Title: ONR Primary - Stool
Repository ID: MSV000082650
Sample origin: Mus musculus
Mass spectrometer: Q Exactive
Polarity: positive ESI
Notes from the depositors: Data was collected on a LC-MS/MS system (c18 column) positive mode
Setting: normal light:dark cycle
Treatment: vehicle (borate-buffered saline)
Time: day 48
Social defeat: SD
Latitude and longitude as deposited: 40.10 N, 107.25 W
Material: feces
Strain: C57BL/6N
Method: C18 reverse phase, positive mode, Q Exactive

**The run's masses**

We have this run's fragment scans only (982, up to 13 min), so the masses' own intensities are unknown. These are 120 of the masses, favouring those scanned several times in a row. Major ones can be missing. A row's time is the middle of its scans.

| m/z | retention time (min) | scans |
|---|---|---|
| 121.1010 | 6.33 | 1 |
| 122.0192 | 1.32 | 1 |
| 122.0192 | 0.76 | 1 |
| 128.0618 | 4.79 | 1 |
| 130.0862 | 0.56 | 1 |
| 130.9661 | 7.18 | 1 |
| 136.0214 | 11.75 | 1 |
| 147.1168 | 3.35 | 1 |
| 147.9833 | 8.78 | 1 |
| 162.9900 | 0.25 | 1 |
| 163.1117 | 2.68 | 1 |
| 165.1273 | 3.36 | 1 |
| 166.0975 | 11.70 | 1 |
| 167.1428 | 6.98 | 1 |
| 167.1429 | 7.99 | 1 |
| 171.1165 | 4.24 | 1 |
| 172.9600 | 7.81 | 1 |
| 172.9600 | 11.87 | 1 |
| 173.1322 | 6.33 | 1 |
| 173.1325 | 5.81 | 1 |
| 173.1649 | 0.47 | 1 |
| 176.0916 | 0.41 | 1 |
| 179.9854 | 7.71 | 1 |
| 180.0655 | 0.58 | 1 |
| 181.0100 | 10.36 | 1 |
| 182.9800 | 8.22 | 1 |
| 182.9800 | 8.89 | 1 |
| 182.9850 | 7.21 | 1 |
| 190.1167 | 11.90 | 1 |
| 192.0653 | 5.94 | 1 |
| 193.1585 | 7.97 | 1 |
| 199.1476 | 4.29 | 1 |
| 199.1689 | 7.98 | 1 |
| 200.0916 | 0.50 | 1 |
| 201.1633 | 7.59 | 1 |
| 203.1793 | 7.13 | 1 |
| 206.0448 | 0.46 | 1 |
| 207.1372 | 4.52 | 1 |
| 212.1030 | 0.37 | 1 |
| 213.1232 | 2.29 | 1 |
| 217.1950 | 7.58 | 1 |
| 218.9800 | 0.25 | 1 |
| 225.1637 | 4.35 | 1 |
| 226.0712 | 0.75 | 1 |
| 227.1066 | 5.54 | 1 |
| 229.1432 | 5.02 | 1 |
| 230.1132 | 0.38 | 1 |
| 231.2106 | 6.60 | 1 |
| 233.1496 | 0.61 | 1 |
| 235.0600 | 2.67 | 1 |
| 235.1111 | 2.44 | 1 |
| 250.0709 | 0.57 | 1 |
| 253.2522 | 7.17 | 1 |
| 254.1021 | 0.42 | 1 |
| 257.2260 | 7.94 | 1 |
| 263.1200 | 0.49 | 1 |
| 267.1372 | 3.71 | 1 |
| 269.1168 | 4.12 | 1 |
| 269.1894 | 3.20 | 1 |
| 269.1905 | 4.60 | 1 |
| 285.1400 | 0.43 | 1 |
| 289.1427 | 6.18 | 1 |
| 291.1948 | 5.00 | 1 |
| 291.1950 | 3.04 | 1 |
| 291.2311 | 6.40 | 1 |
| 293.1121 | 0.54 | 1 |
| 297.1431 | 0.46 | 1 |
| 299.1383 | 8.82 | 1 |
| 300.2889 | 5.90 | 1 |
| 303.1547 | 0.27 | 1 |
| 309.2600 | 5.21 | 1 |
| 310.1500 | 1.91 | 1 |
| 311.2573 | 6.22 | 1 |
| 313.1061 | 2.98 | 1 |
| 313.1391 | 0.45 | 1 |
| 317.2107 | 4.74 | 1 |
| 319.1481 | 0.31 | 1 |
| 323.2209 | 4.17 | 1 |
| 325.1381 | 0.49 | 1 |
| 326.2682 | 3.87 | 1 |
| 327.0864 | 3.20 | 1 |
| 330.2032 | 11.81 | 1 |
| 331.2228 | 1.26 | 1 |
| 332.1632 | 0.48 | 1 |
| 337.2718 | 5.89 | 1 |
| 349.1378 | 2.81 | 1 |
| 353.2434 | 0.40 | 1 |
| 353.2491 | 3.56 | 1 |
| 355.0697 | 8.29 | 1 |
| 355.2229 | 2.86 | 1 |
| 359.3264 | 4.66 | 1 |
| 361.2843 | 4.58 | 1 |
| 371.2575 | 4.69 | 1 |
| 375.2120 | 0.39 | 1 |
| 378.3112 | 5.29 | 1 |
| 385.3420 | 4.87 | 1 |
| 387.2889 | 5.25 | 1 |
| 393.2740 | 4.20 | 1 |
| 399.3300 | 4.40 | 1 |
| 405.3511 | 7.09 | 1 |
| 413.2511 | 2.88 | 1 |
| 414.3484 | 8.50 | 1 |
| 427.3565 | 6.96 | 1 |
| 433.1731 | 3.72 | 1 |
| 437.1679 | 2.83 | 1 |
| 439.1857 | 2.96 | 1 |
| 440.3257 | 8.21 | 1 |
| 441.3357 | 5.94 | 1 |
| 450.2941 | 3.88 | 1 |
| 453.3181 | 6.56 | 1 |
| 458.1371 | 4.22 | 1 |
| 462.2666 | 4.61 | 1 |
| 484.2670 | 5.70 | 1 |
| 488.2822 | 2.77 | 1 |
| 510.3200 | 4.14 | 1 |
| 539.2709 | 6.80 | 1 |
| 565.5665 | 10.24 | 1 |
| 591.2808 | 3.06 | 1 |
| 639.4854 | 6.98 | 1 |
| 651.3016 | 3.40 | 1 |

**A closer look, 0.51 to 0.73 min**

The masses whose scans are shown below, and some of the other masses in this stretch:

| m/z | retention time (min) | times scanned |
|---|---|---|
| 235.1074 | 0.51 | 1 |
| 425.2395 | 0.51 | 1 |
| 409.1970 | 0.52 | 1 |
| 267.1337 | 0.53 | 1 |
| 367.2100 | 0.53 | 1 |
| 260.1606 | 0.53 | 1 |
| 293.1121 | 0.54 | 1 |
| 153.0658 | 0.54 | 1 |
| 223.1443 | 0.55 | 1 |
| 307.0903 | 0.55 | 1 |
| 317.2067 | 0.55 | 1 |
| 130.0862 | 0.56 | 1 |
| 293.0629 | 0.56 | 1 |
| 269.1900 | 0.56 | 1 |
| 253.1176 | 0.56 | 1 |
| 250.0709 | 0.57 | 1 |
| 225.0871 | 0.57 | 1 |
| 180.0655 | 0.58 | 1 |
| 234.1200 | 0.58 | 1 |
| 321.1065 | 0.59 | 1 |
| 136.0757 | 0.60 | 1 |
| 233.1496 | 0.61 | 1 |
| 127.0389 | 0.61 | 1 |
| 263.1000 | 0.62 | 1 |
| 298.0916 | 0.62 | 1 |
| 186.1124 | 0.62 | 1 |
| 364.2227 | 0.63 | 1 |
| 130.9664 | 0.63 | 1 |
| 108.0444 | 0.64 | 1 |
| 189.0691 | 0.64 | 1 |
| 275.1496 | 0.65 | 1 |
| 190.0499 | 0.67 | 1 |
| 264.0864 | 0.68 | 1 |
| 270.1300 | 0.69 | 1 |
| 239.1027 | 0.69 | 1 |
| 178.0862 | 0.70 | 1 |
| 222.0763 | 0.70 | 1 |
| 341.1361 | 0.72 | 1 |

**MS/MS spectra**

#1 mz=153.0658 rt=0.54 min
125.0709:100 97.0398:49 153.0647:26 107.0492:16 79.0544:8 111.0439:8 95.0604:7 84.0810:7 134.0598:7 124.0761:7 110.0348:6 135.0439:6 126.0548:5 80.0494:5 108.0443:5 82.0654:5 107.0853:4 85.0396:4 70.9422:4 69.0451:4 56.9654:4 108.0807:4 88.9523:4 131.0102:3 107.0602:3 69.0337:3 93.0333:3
Ion formula C7H9N2O2+; adduct and structure open. Estimated probability 1.00.
Peak assignments: 69.0451 C3H5N2+ (C4H4O2 lost) | 79.0544 C6H7+ (CH2N2O2 lost) | 80.0494 C5H6N+ (C2H3NO2 lost) | 82.0654 C5H8N+ (C2HNO2 lost) | 85.0396 C3H5N2O+ (C4H4O lost) | 95.0604 C5H7N2+ (C2H2O2 lost) | 97.0398 C4H5N2O+ (C3H4O lost) | 108.0443 C6H6NO+ (CH3NO lost) | 111.0439 C6H7O2+ (CH2N2 lost) | 125.0709 C6H9N2O+ (CO lost) | 126.0548 C6H8NO2+ (HCN lost) | 153.0647 C7H9N2O2+ (precursor)
Possible structures for C7H10N2O3 [M+H-H2O]+ (probability): 4-(2-oxo-1H-imidazol-3-yl)butanoic acid, O=C(O)CCCn1cc[nH]c1=O (17%) | something else (83%)

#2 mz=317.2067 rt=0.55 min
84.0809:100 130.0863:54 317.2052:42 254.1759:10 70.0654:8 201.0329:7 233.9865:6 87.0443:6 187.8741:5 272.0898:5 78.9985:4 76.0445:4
Ion C15H29N2O5+, likely [M+H]+ of C15H28N2O5; structure open. Estimated probability 0.95. Class: Carboxylic acids and derivatives.
Peak assignments: 70.0654 C4H8N+ | 84.0809 C5H10N+ | 87.0443 C4H7O2+ | 130.0863 C6H12NO2+ | 254.1759 C14H24NO3+ (CH5NO2 lost) | 317.2052 C15H29N2O5+ (precursor)

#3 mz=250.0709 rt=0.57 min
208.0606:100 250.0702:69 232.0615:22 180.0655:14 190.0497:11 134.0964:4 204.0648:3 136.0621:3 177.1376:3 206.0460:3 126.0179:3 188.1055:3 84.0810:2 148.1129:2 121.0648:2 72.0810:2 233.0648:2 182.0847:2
Ion C12H12NO5+, likely [M+H]+ of C12H11NO5; structure open. Estimated probability 0.84.
Peak assignments: 134.0964 C9H12N+ | 180.0655 C9H10NO3+ (C3H2O2 lost) | 190.0497 C10H8NO3+ (C2H4O2 lost) | 208.0606 C10H10NO4+ (C2H2O lost) | 250.0702 C12H12NO5+ (precursor)

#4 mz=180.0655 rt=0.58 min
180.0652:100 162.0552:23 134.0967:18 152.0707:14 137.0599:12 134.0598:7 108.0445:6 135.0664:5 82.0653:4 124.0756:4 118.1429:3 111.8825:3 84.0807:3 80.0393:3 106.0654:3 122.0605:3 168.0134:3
Ion C9H10NO3+, likely [M+H]+ of C9H9NO3; structure open. Estimated probability 0.77.
Peak assignments: 82.0653 C5H8N+ (C4H2O3 lost) | 106.0654 C7H8N+ (C2H2O3 lost) | 108.0445 C6H6NO+ (C3H4O2 lost) | 122.0605 C7H8NO+ (C2H2O2 lost) | 124.0756 C7H10NO+ (C2O2 lost) | 134.0598 C8H8NO+ (CH2O2 lost) | 137.0599 C8H9O2+ (HNCO lost) | 152.0707 C8H10NO2+ (CO lost) | 162.0552 C9H8NO2+ (H2O lost) | 180.0652 C9H10NO3+ (precursor)
Possible structures for C9H9NO3 [M+H]+ (probability): Adrenochrome, CN1CC(O)C2=CC(=O)C(=O)C=C21 (18%) | N-(3,4-dihydroxyphenyl)prop-2-enamide, C=CC(=O)Nc1ccc(O)c(O)c1 (15%) | N-(4-hydroxyphenyl)-2-oxopropanamide, CC(=O)C(=O)Nc1ccc(O)cc1 (9%) | N-(4-methoxyphenyl)-2-oxoacetamide, COc1ccc(NC(=O)C=O)cc1 (3%) | something else (55%)

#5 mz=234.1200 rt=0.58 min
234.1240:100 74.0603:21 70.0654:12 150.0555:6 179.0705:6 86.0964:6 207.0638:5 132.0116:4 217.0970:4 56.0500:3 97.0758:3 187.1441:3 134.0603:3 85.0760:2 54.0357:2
Low-mass fragments fit 97.0758 C5H9N2+, 86.0964 C5H12N+, 85.0760 C4H9N2+, 74.0603 C3H8NO+, 70.0654 C4H8N+, 56.0500 C3H6N+. Possible markers: 86.0964 (leucine or isoleucine immonium), 70.0654 (proline immonium). Formula: undetermined. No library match.

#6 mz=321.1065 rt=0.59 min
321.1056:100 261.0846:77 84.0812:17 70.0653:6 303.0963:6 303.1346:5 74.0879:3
Tentative composition C13H18N2NaO6+. A better scan would help confirm this. Estimated probability 0.73.
Peak assignments: 70.0653 C4H8N+ | 84.0812 C5H10N+ | 261.0846 C11H14N2NaO4+ (C2H4O2 lost) | 303.0963 C13H16N2NaO5+ (H2O lost) | 321.1056 C13H18N2NaO6+ (precursor)

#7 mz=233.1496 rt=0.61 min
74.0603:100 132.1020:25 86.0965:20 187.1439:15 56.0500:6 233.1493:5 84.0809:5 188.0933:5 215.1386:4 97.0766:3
Ion C10H21N2O4+, likely [M+H]+ of C10H20N2O4; structure open. Estimated probability 0.98.
Peak assignments: 56.0500 C3H6N+ | 74.0603 C3H8NO+ | 84.0809 C5H10N+ | 86.0965 C5H12N+ | 132.1020 C6H14NO2+ | 187.1439 C9H19N2O2+ (CH2O2 lost) | 233.1493 C10H21N2O4+ (precursor)

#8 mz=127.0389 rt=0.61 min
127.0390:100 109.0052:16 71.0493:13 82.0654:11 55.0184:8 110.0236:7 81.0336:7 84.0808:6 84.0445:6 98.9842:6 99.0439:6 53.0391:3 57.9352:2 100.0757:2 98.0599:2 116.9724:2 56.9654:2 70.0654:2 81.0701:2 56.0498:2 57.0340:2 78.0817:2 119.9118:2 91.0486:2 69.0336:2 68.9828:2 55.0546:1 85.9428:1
Losses from the precursor: CO to 99.0439, CH2O2 to 81.0336, C2H2O3 to 53.0391. Low-mass fragments fit 99.0439 C5H7O2+, 81.0336 C5H5O+, 71.0493 C4H7O+, 69.0336 C4H5O+, 57.0340 C3H5O+, 55.0546 C4H7+, 55.0184 C3H3O+, 53.0391 C4H5+. Formula: undetermined. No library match.

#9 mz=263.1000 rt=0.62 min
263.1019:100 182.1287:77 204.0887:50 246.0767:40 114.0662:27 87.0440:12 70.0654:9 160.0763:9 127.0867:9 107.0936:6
Low-mass fragments fit 127.0867 C6H11N2O+, 114.0662 C4H8N3O+, 87.0440 C4H7O2+, 70.0654 C4H8N+. Formula: undetermined. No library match.

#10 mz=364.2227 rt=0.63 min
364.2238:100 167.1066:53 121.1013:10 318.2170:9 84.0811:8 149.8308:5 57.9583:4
Tentative composition C19H30N3O4+. A better scan would help confirm this. Estimated probability 0.81.
Peak assignments: 84.0811 C5H10N+ | 121.1013 C9H13+ | 167.1066 C10H15O2+ | 318.2170 C18H28N3O2+ (CH2O2 lost) | 364.2238 C19H30N3O4+ (precursor)

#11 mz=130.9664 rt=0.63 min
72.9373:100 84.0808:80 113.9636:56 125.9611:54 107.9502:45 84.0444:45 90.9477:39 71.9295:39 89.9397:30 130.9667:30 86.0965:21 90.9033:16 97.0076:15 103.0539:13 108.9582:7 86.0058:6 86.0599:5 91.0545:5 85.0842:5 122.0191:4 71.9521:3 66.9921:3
Reads as inorganic or metal-containing ion. Estimated probability 0.80.

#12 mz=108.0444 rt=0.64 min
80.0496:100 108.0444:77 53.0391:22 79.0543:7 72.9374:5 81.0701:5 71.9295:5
Ion formula C6H6NO+; adduct and structure open. Estimated probability 1.00.
Peak assignments: 53.0391 C4H5+ (C2HNO lost) | 80.0496 C5H6N+ (CO lost) | 108.0444 C6H6NO+ (precursor)

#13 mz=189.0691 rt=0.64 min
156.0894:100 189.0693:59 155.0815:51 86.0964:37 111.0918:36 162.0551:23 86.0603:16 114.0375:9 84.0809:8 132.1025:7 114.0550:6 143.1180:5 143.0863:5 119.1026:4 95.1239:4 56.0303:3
Tentative composition C7H13N2O2S+. Estimated probability 0.57.
Peak assignments: 84.0809 C5H10N+ | 86.0603 C4H8NO+ | 86.0964 C5H12N+ | 111.0918 C6H11N2+ (CH2O2S lost) | 114.0375 C5H8NS+ (C2H5NO2 lost) | 114.0550 C5H8NO2+ (C2H5NS lost) | 155.0815 C7H11N2O2+ (H2S lost) | 189.0693 C7H13N2O2S+ (precursor)

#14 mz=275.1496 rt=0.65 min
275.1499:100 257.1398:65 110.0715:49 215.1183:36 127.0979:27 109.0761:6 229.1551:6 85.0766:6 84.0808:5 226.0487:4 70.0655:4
Ion formula C14H19N4O2+; adduct and structure open. Estimated probability 0.97.
Peak assignments: 70.0655 C4H8N+ | 84.0808 C5H10N+ | 85.0766 C4H9N2+ | 109.0761 C6H9N2+ | 110.0715 C5H8N3+ | 127.0979 C5H11N4+ | 215.1183 C13H15N2O+ (CH4N2O lost) | 257.1398 C14H17N4O+ (H2O lost) | 275.1499 C14H19N4O2+ (precursor)

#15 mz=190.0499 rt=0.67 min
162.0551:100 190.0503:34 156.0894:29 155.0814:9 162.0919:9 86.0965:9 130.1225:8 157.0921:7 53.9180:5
Ion C10H8NO3+, likely [M+H]+ of C10H7NO3; structure open. Estimated probability 0.86.
Peak assignments: 162.0551 C9H8NO2+ (CO lost) | 190.0503 C10H8NO3+ (precursor)
Possible structures for C10H7NO3 [M+H]+ (probability): Kynurenic acid, O=C(O)c1cc(=O)c2ccccc2[nH]1 (49%) | something else (51%)

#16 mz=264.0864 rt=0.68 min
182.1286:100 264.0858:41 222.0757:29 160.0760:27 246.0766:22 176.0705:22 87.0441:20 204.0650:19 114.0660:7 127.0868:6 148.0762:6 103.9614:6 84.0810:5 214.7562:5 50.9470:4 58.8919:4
Tentative composition C13H14NO5+. This ion alone may not settle the call. Estimated probability 0.62.
Peak assignments: 84.0810 C5H10N+ | 87.0441 C4H7O2+ | 148.0762 C9H10NO+ | 160.0760 C10H10NO+ | 176.0705 C10H10NO2+ (C3H4O3 lost) | 204.0650 C11H10NO3+ (C2H4O2 lost) | 222.0757 C11H12NO4+ (C2H2O lost) | 246.0766 C13H12NO4+ (H2O lost) | 264.0858 C13H14NO5+ (precursor)

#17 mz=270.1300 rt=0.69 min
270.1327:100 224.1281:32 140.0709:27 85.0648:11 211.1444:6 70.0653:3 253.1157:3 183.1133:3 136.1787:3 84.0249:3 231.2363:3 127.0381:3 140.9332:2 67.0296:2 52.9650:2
Low-mass fragments fit 85.0648 C5H9O+, 70.0653 C4H8N+, 67.0296 C3H3N2+. Formula: undetermined. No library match.

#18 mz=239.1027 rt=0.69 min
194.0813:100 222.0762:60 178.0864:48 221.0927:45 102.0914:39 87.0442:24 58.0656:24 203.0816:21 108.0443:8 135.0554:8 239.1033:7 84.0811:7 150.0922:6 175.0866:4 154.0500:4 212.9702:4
Ion formula C11H15N2O4+; adduct and structure open. Estimated probability 0.99.
Peak assignments: 58.0656 C3H8N+ | 84.0811 C5H10N+ | 87.0442 C4H7O2+ | 102.0914 C5H12NO+ | 108.0443 C6H6NO+ | 135.0554 C7H7N2O+ | 150.0922 C9H12NO+ (C2H3NO3 lost) | 175.0866 C10H11N2O+ (CH2O2 + H2O lost) | 178.0864 C10H12NO2+ (CH3NO2 lost) | 194.0813 C10H12NO3+ (CH3NO lost) | 203.0816 C11H11N2O2+ (2 H2O lost) | 221.0927 C11H13N2O3+ (H2O lost) | 222.0762 C11H12NO4+ (NH3 lost) | 239.1033 C11H15N2O4+ (precursor)
Possible structures for C11H14N2O4 [M+H]+ (probability): Nc1ccc(O)c(C(=O)NCCCC(=O)O)c1 (in silico) (15%) | something else (85%)

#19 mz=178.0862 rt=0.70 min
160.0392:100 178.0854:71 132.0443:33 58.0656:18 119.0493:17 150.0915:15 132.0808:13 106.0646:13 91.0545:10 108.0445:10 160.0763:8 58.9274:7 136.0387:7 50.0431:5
Ion formula C10H12NO2+; adduct and structure open. May be an in-source fragment. Estimated probability 0.98.
Peak assignments: 58.0656 C3H8N+ | 91.0545 C7H7+ (C3H5NO2 lost) | 106.0646 C7H8N+ (C3H4O2 lost) | 108.0445 C6H6NO+ (C4H6O lost) | 119.0493 C8H7O+ (C2H5NO lost) | 132.0443 C8H6NO+ (C2H6O lost) | 132.0808 C9H10N+ (CH2O2 lost) | 136.0387 C7H6NO2+ (C3H6 lost) | 150.0915 C9H12NO+ (CO lost) | 160.0763 C10H10NO+ (H2O lost) | 178.0854 C10H12NO2+ (precursor)

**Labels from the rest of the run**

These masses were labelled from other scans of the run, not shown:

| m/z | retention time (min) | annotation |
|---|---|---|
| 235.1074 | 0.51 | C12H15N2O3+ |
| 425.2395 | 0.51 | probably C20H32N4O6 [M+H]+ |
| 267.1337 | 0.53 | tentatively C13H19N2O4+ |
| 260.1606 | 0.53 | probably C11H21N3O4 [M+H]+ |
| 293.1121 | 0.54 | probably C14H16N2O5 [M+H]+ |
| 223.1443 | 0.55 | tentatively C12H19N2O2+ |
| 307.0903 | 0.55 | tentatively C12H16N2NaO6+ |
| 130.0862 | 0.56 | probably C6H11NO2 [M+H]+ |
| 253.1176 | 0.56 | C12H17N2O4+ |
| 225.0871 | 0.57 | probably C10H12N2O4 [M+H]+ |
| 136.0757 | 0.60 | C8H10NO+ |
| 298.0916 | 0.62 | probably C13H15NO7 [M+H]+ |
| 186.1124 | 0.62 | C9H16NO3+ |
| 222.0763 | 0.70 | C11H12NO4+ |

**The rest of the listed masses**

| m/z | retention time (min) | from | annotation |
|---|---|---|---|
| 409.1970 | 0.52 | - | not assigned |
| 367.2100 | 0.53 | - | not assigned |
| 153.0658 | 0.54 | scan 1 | C7H9N2O2+ |
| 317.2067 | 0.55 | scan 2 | probably C15H28N2O5 [M+H]+ |
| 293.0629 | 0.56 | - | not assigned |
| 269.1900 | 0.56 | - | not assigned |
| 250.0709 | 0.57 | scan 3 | probably C12H11NO5 [M+H]+ |
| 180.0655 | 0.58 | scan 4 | probably C9H9NO3 [M+H]+ |
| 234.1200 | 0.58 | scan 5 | not assigned |
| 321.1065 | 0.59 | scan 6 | tentatively C13H18N2NaO6+ |
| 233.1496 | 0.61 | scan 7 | probably C10H20N2O4 [M+H]+ |
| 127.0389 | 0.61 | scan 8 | not assigned |
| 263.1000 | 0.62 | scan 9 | not assigned |
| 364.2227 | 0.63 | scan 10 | tentatively C19H30N3O4+ |
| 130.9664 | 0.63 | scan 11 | probably an inorganic or metal-containing ion |
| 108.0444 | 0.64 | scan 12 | C6H6NO+ |
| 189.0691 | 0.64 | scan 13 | tentatively C7H13N2O2S+ |
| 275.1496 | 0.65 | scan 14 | C14H19N4O2+ |
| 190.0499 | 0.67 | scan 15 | probably C10H7NO3 [M+H]+ |
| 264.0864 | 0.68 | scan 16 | tentatively C13H14NO5+ |
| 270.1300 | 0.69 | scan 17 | not assigned |
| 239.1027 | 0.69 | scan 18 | C11H15N2O4+ |
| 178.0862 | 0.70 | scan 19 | C10H12NO2+ |
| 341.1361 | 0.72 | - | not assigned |